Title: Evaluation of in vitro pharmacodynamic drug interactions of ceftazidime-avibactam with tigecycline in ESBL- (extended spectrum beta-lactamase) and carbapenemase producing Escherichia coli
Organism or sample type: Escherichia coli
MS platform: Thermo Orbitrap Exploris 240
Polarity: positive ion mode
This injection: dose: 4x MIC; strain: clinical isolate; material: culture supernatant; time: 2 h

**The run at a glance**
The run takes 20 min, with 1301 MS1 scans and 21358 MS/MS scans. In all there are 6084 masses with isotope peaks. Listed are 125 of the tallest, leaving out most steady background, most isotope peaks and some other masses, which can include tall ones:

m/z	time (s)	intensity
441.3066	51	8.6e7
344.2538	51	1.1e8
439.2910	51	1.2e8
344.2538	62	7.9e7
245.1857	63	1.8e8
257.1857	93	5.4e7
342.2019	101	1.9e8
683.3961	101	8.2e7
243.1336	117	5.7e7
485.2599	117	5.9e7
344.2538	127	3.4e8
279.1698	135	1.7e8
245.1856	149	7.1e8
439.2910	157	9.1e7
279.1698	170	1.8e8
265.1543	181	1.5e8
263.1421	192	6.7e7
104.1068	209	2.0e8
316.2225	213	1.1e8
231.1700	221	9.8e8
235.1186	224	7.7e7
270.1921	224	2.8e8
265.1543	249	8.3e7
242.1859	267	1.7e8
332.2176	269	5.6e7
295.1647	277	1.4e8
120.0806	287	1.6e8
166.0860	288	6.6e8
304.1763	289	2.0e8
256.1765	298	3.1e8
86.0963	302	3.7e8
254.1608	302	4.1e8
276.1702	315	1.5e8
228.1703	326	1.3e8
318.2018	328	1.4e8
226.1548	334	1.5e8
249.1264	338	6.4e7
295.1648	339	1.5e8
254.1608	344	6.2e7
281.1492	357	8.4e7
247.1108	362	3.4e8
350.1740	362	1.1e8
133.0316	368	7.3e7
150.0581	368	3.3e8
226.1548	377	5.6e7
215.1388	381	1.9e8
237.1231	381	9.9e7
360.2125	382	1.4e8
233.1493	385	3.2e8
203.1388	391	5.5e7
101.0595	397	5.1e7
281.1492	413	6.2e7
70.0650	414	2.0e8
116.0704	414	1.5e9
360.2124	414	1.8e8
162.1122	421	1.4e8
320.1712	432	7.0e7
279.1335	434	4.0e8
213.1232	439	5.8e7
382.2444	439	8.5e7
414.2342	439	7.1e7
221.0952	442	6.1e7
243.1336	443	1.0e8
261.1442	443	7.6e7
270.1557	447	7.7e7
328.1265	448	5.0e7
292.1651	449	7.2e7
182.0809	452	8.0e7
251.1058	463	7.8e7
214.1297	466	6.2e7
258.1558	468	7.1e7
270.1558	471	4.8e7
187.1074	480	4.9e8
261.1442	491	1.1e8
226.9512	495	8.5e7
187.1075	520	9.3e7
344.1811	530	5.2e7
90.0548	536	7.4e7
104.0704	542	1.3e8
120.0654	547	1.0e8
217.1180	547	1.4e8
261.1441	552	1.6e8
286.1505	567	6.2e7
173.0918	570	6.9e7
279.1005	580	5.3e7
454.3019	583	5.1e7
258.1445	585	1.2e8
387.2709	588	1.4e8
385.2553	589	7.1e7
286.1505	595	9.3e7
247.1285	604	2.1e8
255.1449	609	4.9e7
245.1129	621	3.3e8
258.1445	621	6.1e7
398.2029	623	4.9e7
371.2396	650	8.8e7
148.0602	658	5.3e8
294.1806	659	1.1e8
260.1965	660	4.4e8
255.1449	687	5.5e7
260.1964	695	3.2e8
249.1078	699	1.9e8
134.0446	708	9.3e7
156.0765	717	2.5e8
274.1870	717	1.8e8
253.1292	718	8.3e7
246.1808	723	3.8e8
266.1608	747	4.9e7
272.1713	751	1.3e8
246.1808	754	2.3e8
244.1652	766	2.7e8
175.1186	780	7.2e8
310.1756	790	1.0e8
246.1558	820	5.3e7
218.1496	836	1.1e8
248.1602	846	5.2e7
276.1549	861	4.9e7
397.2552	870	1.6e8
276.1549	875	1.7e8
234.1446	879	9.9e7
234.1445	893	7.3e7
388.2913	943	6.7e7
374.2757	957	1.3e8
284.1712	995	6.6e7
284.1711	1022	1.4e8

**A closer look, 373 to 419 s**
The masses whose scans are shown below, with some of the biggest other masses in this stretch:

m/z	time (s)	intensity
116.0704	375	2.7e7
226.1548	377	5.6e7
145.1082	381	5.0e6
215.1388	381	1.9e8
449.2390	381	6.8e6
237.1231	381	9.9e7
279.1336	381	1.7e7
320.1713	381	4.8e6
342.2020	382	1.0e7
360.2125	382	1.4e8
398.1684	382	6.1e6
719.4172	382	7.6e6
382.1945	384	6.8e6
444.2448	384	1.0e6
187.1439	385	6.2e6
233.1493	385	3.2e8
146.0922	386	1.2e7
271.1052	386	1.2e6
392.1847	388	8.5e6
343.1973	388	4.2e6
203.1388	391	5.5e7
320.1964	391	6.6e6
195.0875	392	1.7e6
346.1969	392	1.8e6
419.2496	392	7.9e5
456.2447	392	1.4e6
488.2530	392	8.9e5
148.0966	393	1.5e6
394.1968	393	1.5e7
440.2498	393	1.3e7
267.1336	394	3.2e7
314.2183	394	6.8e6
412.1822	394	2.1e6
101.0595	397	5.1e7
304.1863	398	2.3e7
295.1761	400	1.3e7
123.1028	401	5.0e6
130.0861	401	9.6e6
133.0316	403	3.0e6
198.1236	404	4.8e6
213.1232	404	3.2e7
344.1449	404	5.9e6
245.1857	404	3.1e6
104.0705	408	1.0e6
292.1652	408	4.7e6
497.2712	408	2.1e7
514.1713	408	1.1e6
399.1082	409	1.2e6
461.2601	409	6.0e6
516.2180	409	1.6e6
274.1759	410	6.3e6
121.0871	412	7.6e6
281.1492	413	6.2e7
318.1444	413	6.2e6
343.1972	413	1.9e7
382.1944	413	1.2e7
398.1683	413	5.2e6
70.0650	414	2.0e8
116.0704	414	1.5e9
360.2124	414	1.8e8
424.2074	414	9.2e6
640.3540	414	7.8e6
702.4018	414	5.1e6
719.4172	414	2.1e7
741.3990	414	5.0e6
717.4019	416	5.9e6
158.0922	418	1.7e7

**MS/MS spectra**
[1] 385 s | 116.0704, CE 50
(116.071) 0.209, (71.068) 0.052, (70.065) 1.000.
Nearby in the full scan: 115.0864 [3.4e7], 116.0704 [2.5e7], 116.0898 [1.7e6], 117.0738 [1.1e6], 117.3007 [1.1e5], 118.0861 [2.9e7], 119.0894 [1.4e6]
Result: Ion formula C5H10NO2+; adduct and structure open. May be an in-source fragment.
Peak formulas, by exact mass: 70.065 C4H8N+ (loss of CH2O2); 116.071 C5H10NO2+ (precursor)

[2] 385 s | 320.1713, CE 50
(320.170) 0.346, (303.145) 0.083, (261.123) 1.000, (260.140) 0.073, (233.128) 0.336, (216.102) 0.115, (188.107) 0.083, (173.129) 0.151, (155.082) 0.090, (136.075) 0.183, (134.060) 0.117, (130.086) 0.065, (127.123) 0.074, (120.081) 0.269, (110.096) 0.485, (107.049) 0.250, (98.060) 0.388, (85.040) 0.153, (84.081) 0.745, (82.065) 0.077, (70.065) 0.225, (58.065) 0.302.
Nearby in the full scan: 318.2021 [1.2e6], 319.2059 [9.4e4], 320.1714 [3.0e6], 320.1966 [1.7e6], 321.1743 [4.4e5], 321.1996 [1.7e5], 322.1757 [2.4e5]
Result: Ion C15H22N5O3+, likely [M+H]+ of C15H21N5O3; structure open.
Peak formulas, by exact mass: 58.065 C3H8N+; 70.065 C4H8N+; 82.065 C5H8N+; 84.081 C5H10N+; 85.040 C3H5N2O+; 98.060 C5H8NO+; 107.049 C7H7O+; 110.096 C7H12N+; 120.081 C8H10N+; 127.123 C7H15N2+ (loss of C8H7N3O3); 130.086 C6H12NO2+ (loss of C9H10N4O); 134.060 C8H8NO+ (loss of C7H14N4O2); 136.075 C8H10NO+ (loss of C7H12N4O2); 155.082 C7H11N2O2+ (loss of C8H11N3O); 173.129 C8H17N2O2+ (loss of C7H5N3O); 188.107 C12H14NO+ (loss of C3H8N4O2); 216.102 C13H14NO2+ (loss of C2H8N4O); 233.128 C13H17N2O2+ (loss of C2H5N3O); 260.140 C14H18N3O2+ (loss of CH4N2O); 261.123 C14H17N2O3+ (loss of CH5N3); 303.145 C15H19N4O3+ (loss of NH3); 320.170 C15H22N5O3+ (precursor)
Chance of each structure for C15H21N5O3 [M+H]+: N=C(N)NCCCC1NC(=O)C(Cc2ccc(O)cc2)NC1=O 43%; not listed 57%

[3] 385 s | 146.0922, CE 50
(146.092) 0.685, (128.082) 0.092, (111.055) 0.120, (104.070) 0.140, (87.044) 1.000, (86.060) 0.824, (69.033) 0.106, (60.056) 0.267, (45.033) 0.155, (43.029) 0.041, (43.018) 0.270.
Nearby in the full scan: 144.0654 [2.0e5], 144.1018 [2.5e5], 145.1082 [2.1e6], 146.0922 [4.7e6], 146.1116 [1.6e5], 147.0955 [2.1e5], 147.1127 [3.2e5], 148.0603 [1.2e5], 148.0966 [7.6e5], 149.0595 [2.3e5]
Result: C5H11N3O2, seen as [M+H]+. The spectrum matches 4-guanidinobutanoic acid, NC(N)=NCCCC(=O)O (MSI level 2). Stereochemistry is not determined.
Peak formulas, by exact mass: 43.018 C2H3O+ (loss of C3H9N3O); 45.033 C2H5O+ (loss of C3H7N3O); 69.033 C4H5O+ (loss of CH7N3O); 86.060 C4H8NO+ (loss of CH4N2O); 87.044 C4H7O2+ (piece *CCCC(=O)O); 104.070 C4H10NO2+ (loss of CH2N2); 111.055 C5H7N2O+ (loss of H2O + NH3); 128.082 C5H10N3O+ (loss of H2O); 146.092 C5H12N3O2+ (precursor)

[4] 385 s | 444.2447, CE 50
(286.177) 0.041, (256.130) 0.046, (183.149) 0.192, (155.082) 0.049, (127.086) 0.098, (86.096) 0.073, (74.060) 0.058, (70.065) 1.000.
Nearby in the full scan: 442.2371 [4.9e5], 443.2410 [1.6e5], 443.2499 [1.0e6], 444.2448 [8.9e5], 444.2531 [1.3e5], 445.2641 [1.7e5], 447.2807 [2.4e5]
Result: Ion C19H34N5O7+, likely [M+H]+ of C19H33N5O7; structure open.
Peak formulas, by exact mass: 70.065 C4H8N+; 74.060 C3H8NO+; 86.096 C5H12N+; 127.086 C6H11N2O+; 155.082 C7H11N2O2+; 183.149 C10H19N2O+; 256.130 C11H18N3O4+ (loss of C8H16N2O3)

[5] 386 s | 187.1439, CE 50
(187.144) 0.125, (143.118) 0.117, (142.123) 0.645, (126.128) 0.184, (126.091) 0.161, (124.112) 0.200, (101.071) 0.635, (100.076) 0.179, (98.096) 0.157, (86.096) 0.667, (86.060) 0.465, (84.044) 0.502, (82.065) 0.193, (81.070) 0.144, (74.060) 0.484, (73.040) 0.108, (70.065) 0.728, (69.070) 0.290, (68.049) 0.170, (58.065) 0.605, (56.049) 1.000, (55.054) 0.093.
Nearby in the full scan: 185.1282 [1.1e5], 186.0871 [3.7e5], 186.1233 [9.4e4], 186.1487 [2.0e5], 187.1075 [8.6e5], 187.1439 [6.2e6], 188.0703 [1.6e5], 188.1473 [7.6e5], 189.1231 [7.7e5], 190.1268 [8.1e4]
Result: Ion formula C9H19N2O2+; adduct and structure open. May be an in-source fragment.
Peak formulas, by exact mass: 55.054 C4H7+ (loss of C5H12N2O2); 56.049 C3H6N+ (loss of C6H13NO2); 58.065 C3H8N+ (loss of C6H11NO2); 68.049 C4H6N+ (loss of C5H13NO2); 69.070 C5H9+ (loss of C4H10N2O2); 70.065 C4H8N+ (loss of C5H11NO2); 73.040 C2H5N2O+ (loss of C7H14O); 74.060 C3H8NO+ (loss of C6H11NO); 81.070 C6H9+ (loss of C3H10N2O2); 82.065 C5H8N+ (loss of C4H11NO2); 84.044 C4H6NO+ (loss of C5H13NO); 86.060 C4H8NO+ (loss of C5H11NO); 86.096 C5H12N+ (loss of C4H7NO2); 98.096 C6H12N+ (loss of C3H7NO2); 100.076 C5H10NO+ (loss of C4H9NO); 101.071 C4H9N2O+ (loss of C5H10O); 124.112 C8H14N+ (loss of CH5NO2); 126.091 C7H12NO+ (loss of C2H7NO); 126.128 C8H16N+ (loss of CH3NO2); 142.123 C8H16NO+ (loss of CH3NO); 143.118 C7H15N2O+ (loss of C2H4O); 187.144 C9H19N2O2+ (precursor)

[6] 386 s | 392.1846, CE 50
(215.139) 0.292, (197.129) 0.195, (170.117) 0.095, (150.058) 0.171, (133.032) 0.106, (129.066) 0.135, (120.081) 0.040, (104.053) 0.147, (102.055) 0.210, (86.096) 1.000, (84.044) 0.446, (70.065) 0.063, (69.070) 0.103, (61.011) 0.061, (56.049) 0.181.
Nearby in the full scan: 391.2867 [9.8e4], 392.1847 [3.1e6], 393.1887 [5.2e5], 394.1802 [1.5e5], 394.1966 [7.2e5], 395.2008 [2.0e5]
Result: Ion C16H30N3O6S+, likely [M+H]+ of C16H29N3O6S; structure open.
Peak formulas, by exact mass: 56.049 C3H6N+; 61.011 C2H5S+; 69.070 C5H9+; 70.065 C4H8N+; 84.044 C4H6NO+; 86.096 C5H12N+; 102.055 C4H8NO2+; 104.053 C4H10NS+; 120.081 C8H10N+; 129.066 C5H9N2O2+; 133.032 C5H9O2S+; 150.058 C5H12NO2S+; 170.117 C9H16NO2+; 197.129 C10H17N2O2+ (loss of C6H13NO4S); 215.139 C10H19N2O3+ (loss of C6H11NO3S)
Chance of each structure for C16H29N3O6S [M+H]+: Glu-Ile-Met, CCC(C)C(NC(=O)C(N)CCC(=O)O)C(=O)NC(CCSC)C(=O)O 46%; Glu-Leu-Met, CSCCC(NC(=O)C(CC(C)C)NC(=O)C(N)CCC(=O)O)C(=O)O 7%; not listed 47%

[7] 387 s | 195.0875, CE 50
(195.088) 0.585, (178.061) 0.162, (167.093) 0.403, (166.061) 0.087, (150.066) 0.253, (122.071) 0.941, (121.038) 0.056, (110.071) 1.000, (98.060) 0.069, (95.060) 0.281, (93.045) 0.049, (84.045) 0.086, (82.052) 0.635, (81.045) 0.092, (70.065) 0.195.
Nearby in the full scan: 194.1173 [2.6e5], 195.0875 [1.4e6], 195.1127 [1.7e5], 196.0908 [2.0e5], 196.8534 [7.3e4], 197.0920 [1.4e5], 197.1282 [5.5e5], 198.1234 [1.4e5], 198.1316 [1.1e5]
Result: Ion formula C8H11N4O2+; adduct and structure open. Class: Carboxylic acids and derivatives.
Peak formulas, by exact mass: 70.065 C4H8N+ (loss of C4H3N3O2); 81.045 C4H5N2+ (loss of C4H6N2O2); 84.045 C4H6NO+ (loss of C4H5N3O); 93.045 C5H5N2+ (loss of C3H6N2O2); 95.060 C5H7N2+ (loss of C3H4N2O2); 98.060 C5H8NO+ (loss of C3H3N3O); 110.071 C5H8N3+ (loss of C3H3NO2); 122.071 C6H8N3+ (loss of C2H3NO2); 150.066 C7H8N3O+ (loss of CH3NO); 166.061 C7H8N3O2+ (loss of CH3N); 167.093 C7H11N4O+ (loss of CO); 178.061 C8H8N3O2+ (loss of NH3); 195.088 C8H11N4O2+ (precursor)

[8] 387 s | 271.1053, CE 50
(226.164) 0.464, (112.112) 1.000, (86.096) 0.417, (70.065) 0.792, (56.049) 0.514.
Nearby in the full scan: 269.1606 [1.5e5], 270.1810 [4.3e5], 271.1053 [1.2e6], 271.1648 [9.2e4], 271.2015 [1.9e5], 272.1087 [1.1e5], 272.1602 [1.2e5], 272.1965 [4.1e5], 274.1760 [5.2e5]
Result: Ion C10H20KN2O4+, likely [M+K]+ of C10H20N2O4; structure open. This ion alone may not settle the call.
Peak formulas, by exact mass: 56.049 C3H6N+; 70.065 C4H8N+; 86.096 C5H12N+ (loss of C5H8KNO4); 112.112 C7H14N+ (loss of C3H6KNO4)

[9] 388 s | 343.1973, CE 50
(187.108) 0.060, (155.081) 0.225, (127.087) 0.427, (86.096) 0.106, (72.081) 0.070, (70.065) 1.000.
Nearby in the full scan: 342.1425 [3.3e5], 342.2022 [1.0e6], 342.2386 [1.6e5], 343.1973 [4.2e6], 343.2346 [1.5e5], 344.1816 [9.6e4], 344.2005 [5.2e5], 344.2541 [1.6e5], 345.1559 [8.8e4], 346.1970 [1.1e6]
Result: Ion C15H27N4O5+, likely [M+H]+ of C15H26N4O5; structure open.
Peak formulas, by exact mass: 70.065 C4H8N+; 72.081 C4H10N+; 86.096 C5H12N+; 127.087 C6H11N2O+; 155.081 C7H11N2O2+ (loss of C8H16N2O3); 187.108 C8H15N2O3+ (loss of C7H12N2O2)

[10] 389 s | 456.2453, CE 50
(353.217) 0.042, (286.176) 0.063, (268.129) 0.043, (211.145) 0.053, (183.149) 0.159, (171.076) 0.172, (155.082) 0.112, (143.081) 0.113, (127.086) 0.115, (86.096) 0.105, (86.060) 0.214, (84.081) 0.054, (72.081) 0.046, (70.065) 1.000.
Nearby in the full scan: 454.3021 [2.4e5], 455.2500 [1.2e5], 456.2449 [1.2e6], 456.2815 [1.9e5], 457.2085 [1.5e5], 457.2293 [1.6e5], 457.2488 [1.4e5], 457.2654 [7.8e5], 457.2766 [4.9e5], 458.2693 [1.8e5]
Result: Ion C20H34N5O7+, likely [M+H]+ of C20H33N5O7; structure open.
Peak formulas, by exact mass: 70.065 C4H8N+; 72.081 C4H10N+; 84.081 C5H10N+; 86.060 C4H8NO+; 86.096 C5H12N+; 127.086 C6H11N2O+; 143.081 C6H11N2O2+; 155.082 C7H11N2O2+; 171.076 C7H11N2O3+; 183.149 C10H19N2O+; 268.129 C12H18N3O4+ (loss of C8H16N2O3); 286.176 C13H24N3O4+ (loss of C7H10N2O3)

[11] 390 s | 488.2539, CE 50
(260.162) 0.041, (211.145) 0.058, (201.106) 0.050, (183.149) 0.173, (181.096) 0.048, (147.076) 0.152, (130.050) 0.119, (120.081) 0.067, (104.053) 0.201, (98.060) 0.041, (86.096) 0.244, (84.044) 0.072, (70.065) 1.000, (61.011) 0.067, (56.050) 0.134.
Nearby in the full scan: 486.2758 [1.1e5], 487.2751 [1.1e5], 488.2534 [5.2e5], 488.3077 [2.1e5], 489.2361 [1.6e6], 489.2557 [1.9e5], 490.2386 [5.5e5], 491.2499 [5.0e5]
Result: Ion C21H38N5O6S+, likely [M+H]+ of C21H37N5O6S; structure open.
Peak formulas, by exact mass: 56.050 C3H6N+; 61.011 C2H5S+; 70.065 C4H8N+; 84.044 C4H6NO+; 86.096 C5H12N+; 98.060 C5H8NO+; 104.053 C4H10NS+; 120.081 C8H10N+; 130.050 C5H8NO3+; 147.076 C5H11N2O3+; 183.149 C10H19N2O+; 211.145 C11H19N2O2+
Chance of each structure for C21H37N5O6S [M+H]+: CCC(C)C(NC(=O)C1CCCN1C(=O)C(N)CCSC)C(=O)NC(CCC(N)=O)C(=O)O (in silico) 6%; CSCCC(N)C(=O)N1CCCC1C(=O)NC(CC(C)C)C(=O)NC(CCC(N)=O)C(=O)O (in silico) 4%; not listed 90%

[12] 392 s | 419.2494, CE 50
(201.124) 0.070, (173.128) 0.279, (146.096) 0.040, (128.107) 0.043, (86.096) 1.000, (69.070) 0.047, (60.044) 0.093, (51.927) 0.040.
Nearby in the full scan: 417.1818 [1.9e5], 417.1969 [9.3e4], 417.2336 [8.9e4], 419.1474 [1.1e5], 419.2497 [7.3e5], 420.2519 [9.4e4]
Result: Ion C18H35N4O7+, likely [M+H]+ of C18H34N4O7; structure open. Class: Polypeptides.
Peak formulas, by exact mass: 60.044 C2H6NO+; 69.070 C5H9+; 86.096 C5H12N+; 128.107 C7H14NO+; 146.096 C10H12N+; 173.128 C8H17N2O2+; 201.124 C9H17N2O3+

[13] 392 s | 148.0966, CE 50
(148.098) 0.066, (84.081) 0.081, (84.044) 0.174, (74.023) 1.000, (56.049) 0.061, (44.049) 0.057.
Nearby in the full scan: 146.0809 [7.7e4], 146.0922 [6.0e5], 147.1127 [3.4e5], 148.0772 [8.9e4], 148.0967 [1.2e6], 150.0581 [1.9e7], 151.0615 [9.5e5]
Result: Ion formula C6H14NO3+; adduct and structure open.
Peak formulas, by exact mass: 44.049 C2H6N+ (loss of C4H8O3); 56.049 C3H6N+ (loss of C3H8O3); 74.023 C2H4NO2+ (loss of C4H10O); 84.044 C4H6NO+; 84.081 C5H10N+ (loss of CH2O2 + H2O); 148.098 C6H14NO3+ (precursor)

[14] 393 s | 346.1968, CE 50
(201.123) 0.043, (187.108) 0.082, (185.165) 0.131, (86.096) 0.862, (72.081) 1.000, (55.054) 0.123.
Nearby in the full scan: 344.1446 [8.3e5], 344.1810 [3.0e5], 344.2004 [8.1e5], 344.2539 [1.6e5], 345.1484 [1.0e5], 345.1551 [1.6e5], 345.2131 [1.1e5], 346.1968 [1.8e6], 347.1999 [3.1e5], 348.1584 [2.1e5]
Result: Ion C15H28N3O6+, likely [M+H]+ of C15H27N3O6; structure open.
Peak formulas, by exact mass: 55.054 C4H7+; 72.081 C4H10N+; 86.096 C5H12N+; 185.165 C10H21N2O+ (loss of C5H7NO5); 187.108 C8H15N2O3+ (loss of C7H13NO3); 201.123 C9H17N2O3+ (loss of C6H11NO3)

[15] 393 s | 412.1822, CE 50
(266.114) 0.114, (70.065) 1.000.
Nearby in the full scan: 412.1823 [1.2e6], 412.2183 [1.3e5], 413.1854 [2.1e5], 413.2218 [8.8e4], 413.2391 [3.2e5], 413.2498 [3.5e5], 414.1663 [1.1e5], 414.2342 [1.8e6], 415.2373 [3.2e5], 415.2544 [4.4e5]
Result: Ion C17H26N5O7+, likely [M+H]+ of C17H25N5O7; structure open. Class: Polypeptides.
Peak formulas, by exact mass: 70.065 C4H8N+; 266.114 C12H16N3O4+ (loss of C5H10N2O3)
Chance of each structure for C17H25N5O7 [M+H]+: CC(NC(=O)C1CCCN1C(=O)CNC(=O)C1CCC(=O)N1)C(=O)NCC(=O)O (in silico) 22%; not listed 78%

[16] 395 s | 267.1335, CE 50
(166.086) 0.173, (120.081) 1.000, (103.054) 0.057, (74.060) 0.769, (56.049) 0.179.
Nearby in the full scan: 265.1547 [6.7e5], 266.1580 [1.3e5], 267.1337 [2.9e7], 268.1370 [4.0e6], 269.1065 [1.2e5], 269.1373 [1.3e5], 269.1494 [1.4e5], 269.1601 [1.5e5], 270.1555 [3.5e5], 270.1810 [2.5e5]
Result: Tentative: H-Thr-Phe-OH (C13H18N2O4, [M+H]+), CC(O)C(N)C(=O)NC(Cc1ccccc1)C(=O)O, or a close isomer.
Peak formulas, by exact mass: 56.049 C3H6N+; 74.060 C3H8NO+ (loss of C10H11NO3); 120.081 C8H10N+ (loss of C5H9NO4); 166.086 C9H12NO2+ (loss of C4H7NO2)

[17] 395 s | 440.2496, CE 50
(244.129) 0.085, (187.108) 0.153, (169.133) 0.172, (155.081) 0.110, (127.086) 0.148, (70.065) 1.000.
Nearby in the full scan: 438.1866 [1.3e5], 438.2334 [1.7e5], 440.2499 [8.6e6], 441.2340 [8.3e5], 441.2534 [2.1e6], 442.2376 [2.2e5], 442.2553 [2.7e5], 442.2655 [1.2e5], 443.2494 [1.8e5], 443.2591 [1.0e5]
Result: Ion C20H34N5O6+, likely [M+H]+ of C20H33N5O6; structure open.
Peak formulas, by exact mass: 70.065 C4H8N+; 127.086 C6H11N2O+; 155.081 C7H11N2O2+; 169.133 C9H17N2O+; 187.108 C8H15N2O3+; 244.129 C10H18N3O4+ (loss of C10H16N2O2)
Chance of each structure for C20H33N5O6 [M+H]+: CC(NC(=O)C1CCCN1C(=O)CNC(=O)C(NC(=O)C1CCCN1)C(C)C)C(=O)O (in silico) 14%; not listed 86%

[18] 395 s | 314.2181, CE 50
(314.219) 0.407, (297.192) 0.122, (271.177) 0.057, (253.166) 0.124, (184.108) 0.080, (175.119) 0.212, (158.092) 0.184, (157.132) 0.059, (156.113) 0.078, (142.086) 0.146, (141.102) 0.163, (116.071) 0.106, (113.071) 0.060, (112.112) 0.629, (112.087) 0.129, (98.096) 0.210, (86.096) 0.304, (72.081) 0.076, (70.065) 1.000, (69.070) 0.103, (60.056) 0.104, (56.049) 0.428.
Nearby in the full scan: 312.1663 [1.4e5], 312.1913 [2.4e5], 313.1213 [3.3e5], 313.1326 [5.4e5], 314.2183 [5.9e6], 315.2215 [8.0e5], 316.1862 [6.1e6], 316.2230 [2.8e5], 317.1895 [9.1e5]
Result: Ion C14H28N5O3+, likely [M+H]+ of C14H27N5O3; structure open.
Peak formulas, by exact mass: 56.049 C3H6N+; 69.070 C5H9+; 70.065 C4H8N+; 72.081 C4H10N+; 86.096 C5H12N+; 98.096 C6H12N+; 112.087 C5H10N3+; 112.112 C7H14N+; 113.071 C5H9N2O+; 116.071 C5H10NO2+ (loss of C9H18N4O); 141.102 C7H13N2O+ (loss of C7H15N3O2); 142.086 C7H12NO2+ (loss of C7H16N4O); 156.113 C7H14N3O+ (loss of C7H14N2O2); 158.092 C6H12N3O2+ (loss of C8H16N2O); 175.119 C6H15N4O2+ (loss of C8H13NO); 184.108 C8H14N3O2+ (loss of C6H14N2O); 253.166 C12H21N4O2+ (loss of C2H7NO); 271.177 C12H23N4O3+ (loss of C2H5N); 297.192 C14H25N4O3+ (loss of NH3); 314.219 C14H28N5O3+ (precursor)

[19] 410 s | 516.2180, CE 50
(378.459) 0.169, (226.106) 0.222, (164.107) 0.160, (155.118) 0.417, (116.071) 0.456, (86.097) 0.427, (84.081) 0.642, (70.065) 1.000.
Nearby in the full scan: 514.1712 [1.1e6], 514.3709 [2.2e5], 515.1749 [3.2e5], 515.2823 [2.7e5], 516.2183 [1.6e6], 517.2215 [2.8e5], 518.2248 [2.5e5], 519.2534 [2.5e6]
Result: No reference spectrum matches. Formula candidates: C29H33F3NO2S+, score 0.19. Small ions: 164.107 C10H14NO+, 116.071 C5H10NO2+, 86.097 C5H12N+, 84.081 C5H10N+, 70.065 C4H8N+.

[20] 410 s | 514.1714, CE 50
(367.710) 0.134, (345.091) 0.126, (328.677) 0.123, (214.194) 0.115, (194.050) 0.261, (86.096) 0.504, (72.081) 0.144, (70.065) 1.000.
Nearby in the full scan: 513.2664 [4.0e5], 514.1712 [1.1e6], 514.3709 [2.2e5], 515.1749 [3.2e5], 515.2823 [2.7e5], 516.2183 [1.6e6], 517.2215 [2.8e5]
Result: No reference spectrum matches. Formula: undetermined. Small ions: 86.096 C5H12N+, 72.081 C4H10N+, 70.065 C4H8N+.

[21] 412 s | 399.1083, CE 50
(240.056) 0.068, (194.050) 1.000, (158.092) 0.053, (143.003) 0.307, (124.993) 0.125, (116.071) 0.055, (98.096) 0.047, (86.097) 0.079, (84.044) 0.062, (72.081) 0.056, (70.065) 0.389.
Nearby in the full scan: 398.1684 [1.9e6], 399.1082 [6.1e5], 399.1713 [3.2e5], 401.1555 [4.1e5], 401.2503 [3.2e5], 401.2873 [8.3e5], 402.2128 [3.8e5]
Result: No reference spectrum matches. Formula: undetermined. Small ions: 158.092 C6H12N3O2+, 116.071 C5H10NO2+, 86.097 C5H12N+, 84.044 C4H6NO+, 72.081 C4H10N+, 70.065 C4H8N+.

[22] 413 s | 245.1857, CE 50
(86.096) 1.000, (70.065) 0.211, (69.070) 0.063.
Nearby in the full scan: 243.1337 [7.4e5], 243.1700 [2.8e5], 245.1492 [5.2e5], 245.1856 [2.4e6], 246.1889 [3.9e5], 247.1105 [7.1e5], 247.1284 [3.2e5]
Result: [M+H]+ of C12H24N2O3; a weak lead is H-Leu-Ile-OH, CCC(C)C(NC(=O)C(N)CC(C)C)C(=O)O or something close to it. Class: Carboxylic acids and derivatives.
Peak formulas, by exact mass: 69.070 C5H9+ (loss of C7H16N2O3); 70.065 C4H8N+ (loss of C8H17NO3); 86.096 C5H12N+ (loss of C7H13NO3)

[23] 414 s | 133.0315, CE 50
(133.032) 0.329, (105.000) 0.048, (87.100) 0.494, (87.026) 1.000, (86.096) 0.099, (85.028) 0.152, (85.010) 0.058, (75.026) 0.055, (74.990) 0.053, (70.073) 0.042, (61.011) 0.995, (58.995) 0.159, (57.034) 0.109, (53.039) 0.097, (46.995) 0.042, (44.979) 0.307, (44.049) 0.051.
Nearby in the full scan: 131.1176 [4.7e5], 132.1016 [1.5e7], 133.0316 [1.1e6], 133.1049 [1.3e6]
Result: Ion C5H9O2S+, likely [M+H]+ of C5H8O2S; structure open. The spectrum may be mixed.
Peak formulas, by exact mass: 44.979 CHS+ (loss of C4H8O2); 46.995 CH3S+ (loss of C4H6O2); 53.039 C4H5+ (loss of CH4O2S); 57.034 C3H5O+ (loss of C2H4OS); 58.995 C2H3S+ (loss of C3H6O2); 61.011 C2H5S+ (loss of C3H4O2); 74.990 C2H3OS+ (loss of C3H6O); 75.026 C3H7S+ (loss of C2H2O2); 85.010 C4H5S+ (loss of CH4O2); 85.028 C4H5O2+ (loss of CH4S); 87.026 C4H7S+ (loss of CH2O2); 105.000 C3H5O2S+ (loss of C2H4); 133.032 C5H9O2S+ (precursor)
Chance of each structure for C5H8O2S [M+H]+: 3-methylsulfanyloxolan-2-one, CSC1CCOC1=O 19%; not listed 81%

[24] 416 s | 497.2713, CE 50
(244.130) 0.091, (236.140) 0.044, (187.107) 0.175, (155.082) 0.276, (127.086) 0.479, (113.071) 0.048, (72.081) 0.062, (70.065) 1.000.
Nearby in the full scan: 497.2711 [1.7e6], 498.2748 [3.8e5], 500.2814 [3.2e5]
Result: [M+H]+ of C22H36N6O7; a weak lead is CC(NC(=O)C1CCCN1C(=O)CNC(=O)C(NC(=O)C1CCCN1C(=O)CN)C(C)C)C(=O)O or something close to it.
Peak formulas, by exact mass: 70.065 C4H8N+; 72.081 C4H10N+; 113.071 C5H9N2O+; 127.086 C6H11N2O+; 155.082 C7H11N2O2+; 187.107 C8H15N2O3+; 236.140 C12H18N3O2+; 244.130 C10H18N3O4+

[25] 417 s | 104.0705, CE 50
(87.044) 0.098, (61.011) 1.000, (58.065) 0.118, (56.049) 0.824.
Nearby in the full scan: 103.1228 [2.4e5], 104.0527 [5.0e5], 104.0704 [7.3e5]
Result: Ion C4H10NO2+, likely [M+H]+ of C4H9NO2; structure open.

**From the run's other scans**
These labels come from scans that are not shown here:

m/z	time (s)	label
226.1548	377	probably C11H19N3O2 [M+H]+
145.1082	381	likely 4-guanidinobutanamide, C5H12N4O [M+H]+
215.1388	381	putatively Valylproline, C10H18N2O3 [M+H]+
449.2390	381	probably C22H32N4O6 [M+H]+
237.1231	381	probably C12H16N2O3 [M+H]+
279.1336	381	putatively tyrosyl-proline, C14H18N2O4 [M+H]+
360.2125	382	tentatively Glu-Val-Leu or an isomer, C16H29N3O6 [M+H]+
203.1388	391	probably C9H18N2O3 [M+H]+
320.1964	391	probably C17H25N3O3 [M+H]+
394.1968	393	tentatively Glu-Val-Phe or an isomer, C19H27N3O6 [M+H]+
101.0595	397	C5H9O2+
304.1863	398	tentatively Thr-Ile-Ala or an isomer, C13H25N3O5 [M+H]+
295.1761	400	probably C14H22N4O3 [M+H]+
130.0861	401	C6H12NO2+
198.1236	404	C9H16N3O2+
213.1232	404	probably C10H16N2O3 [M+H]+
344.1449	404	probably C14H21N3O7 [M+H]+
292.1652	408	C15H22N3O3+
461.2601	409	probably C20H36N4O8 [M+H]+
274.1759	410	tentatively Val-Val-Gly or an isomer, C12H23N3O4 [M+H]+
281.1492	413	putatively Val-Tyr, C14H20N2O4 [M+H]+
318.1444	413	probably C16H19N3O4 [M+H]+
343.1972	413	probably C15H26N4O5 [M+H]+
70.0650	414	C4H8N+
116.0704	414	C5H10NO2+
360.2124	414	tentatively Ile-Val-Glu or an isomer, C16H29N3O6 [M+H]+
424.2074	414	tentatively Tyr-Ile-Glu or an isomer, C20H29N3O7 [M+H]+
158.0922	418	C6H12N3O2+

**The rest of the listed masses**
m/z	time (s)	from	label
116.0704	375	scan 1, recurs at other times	C5H10NO2+ (perhaps background, or a peak's tail)
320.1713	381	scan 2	probably C15H21N5O3 [M+H]+
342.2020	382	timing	probably [M+H-H2O]+ of the molecule that gives 360.2125 (tentatively Glu-Val-Leu or an isomer)
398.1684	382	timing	probably [M+K]+ of the molecule that gives 360.2125 (tentatively Glu-Val-Leu or an isomer)
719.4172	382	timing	probably [2M+H]+ of the molecule that gives 360.2125 (tentatively Glu-Val-Leu or an isomer)
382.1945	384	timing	probably [M+Na]+ of the molecule that gives 360.2125 (tentatively Glu-Val-Leu or an isomer)
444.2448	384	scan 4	probably C19H33N5O7 [M+H]+
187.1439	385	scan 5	C9H19N2O2+
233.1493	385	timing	probably [M+H]+ of the molecule that gives 271.1052 (C10H20N2O4)
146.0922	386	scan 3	putatively 4-guanidinobutanoic acid, C5H11N3O2 [M+H]+
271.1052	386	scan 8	probably C10H20N2O4 [M+K]+
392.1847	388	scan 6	probably C16H29N3O6S [M+H]+
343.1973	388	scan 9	probably C15H26N4O5 [M+H]+
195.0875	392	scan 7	C8H11N4O2+
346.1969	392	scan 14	probably C15H27N3O6 [M+H]+
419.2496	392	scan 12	probably C18H34N4O7 [M+H]+
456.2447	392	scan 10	probably C20H33N5O7 [M+H]+
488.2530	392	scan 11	probably C21H37N5O6S [M+H]+
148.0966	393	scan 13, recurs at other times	C6H14NO3+ (perhaps background, or a peak's tail)
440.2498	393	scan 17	probably C20H33N5O6 [M+H]+
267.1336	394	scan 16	tentatively H-Thr-Phe-OH or an isomer, C13H18N2O4 [M+H]+
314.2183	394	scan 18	probably C14H27N5O3 [M+H]+
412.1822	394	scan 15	probably C17H25N5O7 [M+H]+
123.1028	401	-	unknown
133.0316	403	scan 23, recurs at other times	probably C5H8O2S [M+H]+ (the spectrum may be mixed) (perhaps background, or a peak's tail)
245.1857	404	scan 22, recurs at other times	tentatively H-Leu-Ile-OH or an isomer, C12H24N2O3 [M+H]+ (perhaps background, or a peak's tail)
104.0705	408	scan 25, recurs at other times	probably C4H9NO2 [M+H]+ (perhaps background, or a peak's tail)
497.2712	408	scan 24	tentatively CC(NC(=O)C1CCCN1C(=O)CNC(=O)C(NC(=O)C1CCCN1C(=O)CN)C(C)C)C(=O)O or an isomer, C22H36N6O7 [M+H]+
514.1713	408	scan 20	unknown
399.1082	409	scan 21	unknown
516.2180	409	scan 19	unknown
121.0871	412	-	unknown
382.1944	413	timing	probably [M+Na]+ of the molecule that gives 360.2124 (tentatively Ile-Val-Glu or an isomer)
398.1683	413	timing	probably [M+K]+ of the molecule that gives 360.2124 (tentatively Ile-Val-Glu or an isomer)
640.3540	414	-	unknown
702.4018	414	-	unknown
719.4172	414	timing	probably [2M+H]+ of the molecule that gives 360.2124 (tentatively Ile-Val-Glu or an isomer)
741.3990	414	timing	probably [2M+Na]+ of the molecule that gives 360.2124 (tentatively Ile-Val-Glu or an isomer)
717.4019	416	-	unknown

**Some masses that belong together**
- At 382 s, 5 masses probably come from one molecule, tentatively Glu-Val-Leu or an isomer (C16H29N3O6): 360.2125 [M+H]+, 382.1945 [M+Na]+, 398.1684 [M+K]+, 342.2020 [M+H-H2O]+ and 719.4172 [2M+H]+.
- At 386 s, 2 masses probably come from one molecule, C10H20N2O4: 271.1052 [M+K]+ and 233.1493 [M+H]+.
- At 414 s, 5 masses probably come from one molecule, tentatively Ile-Val-Glu or an isomer (C16H29N3O6): 360.2124 [M+H]+, 382.1944 [M+Na]+, 398.1683 [M+K]+, 719.4172 [2M+H]+ and 741.3990 [2M+Na]+.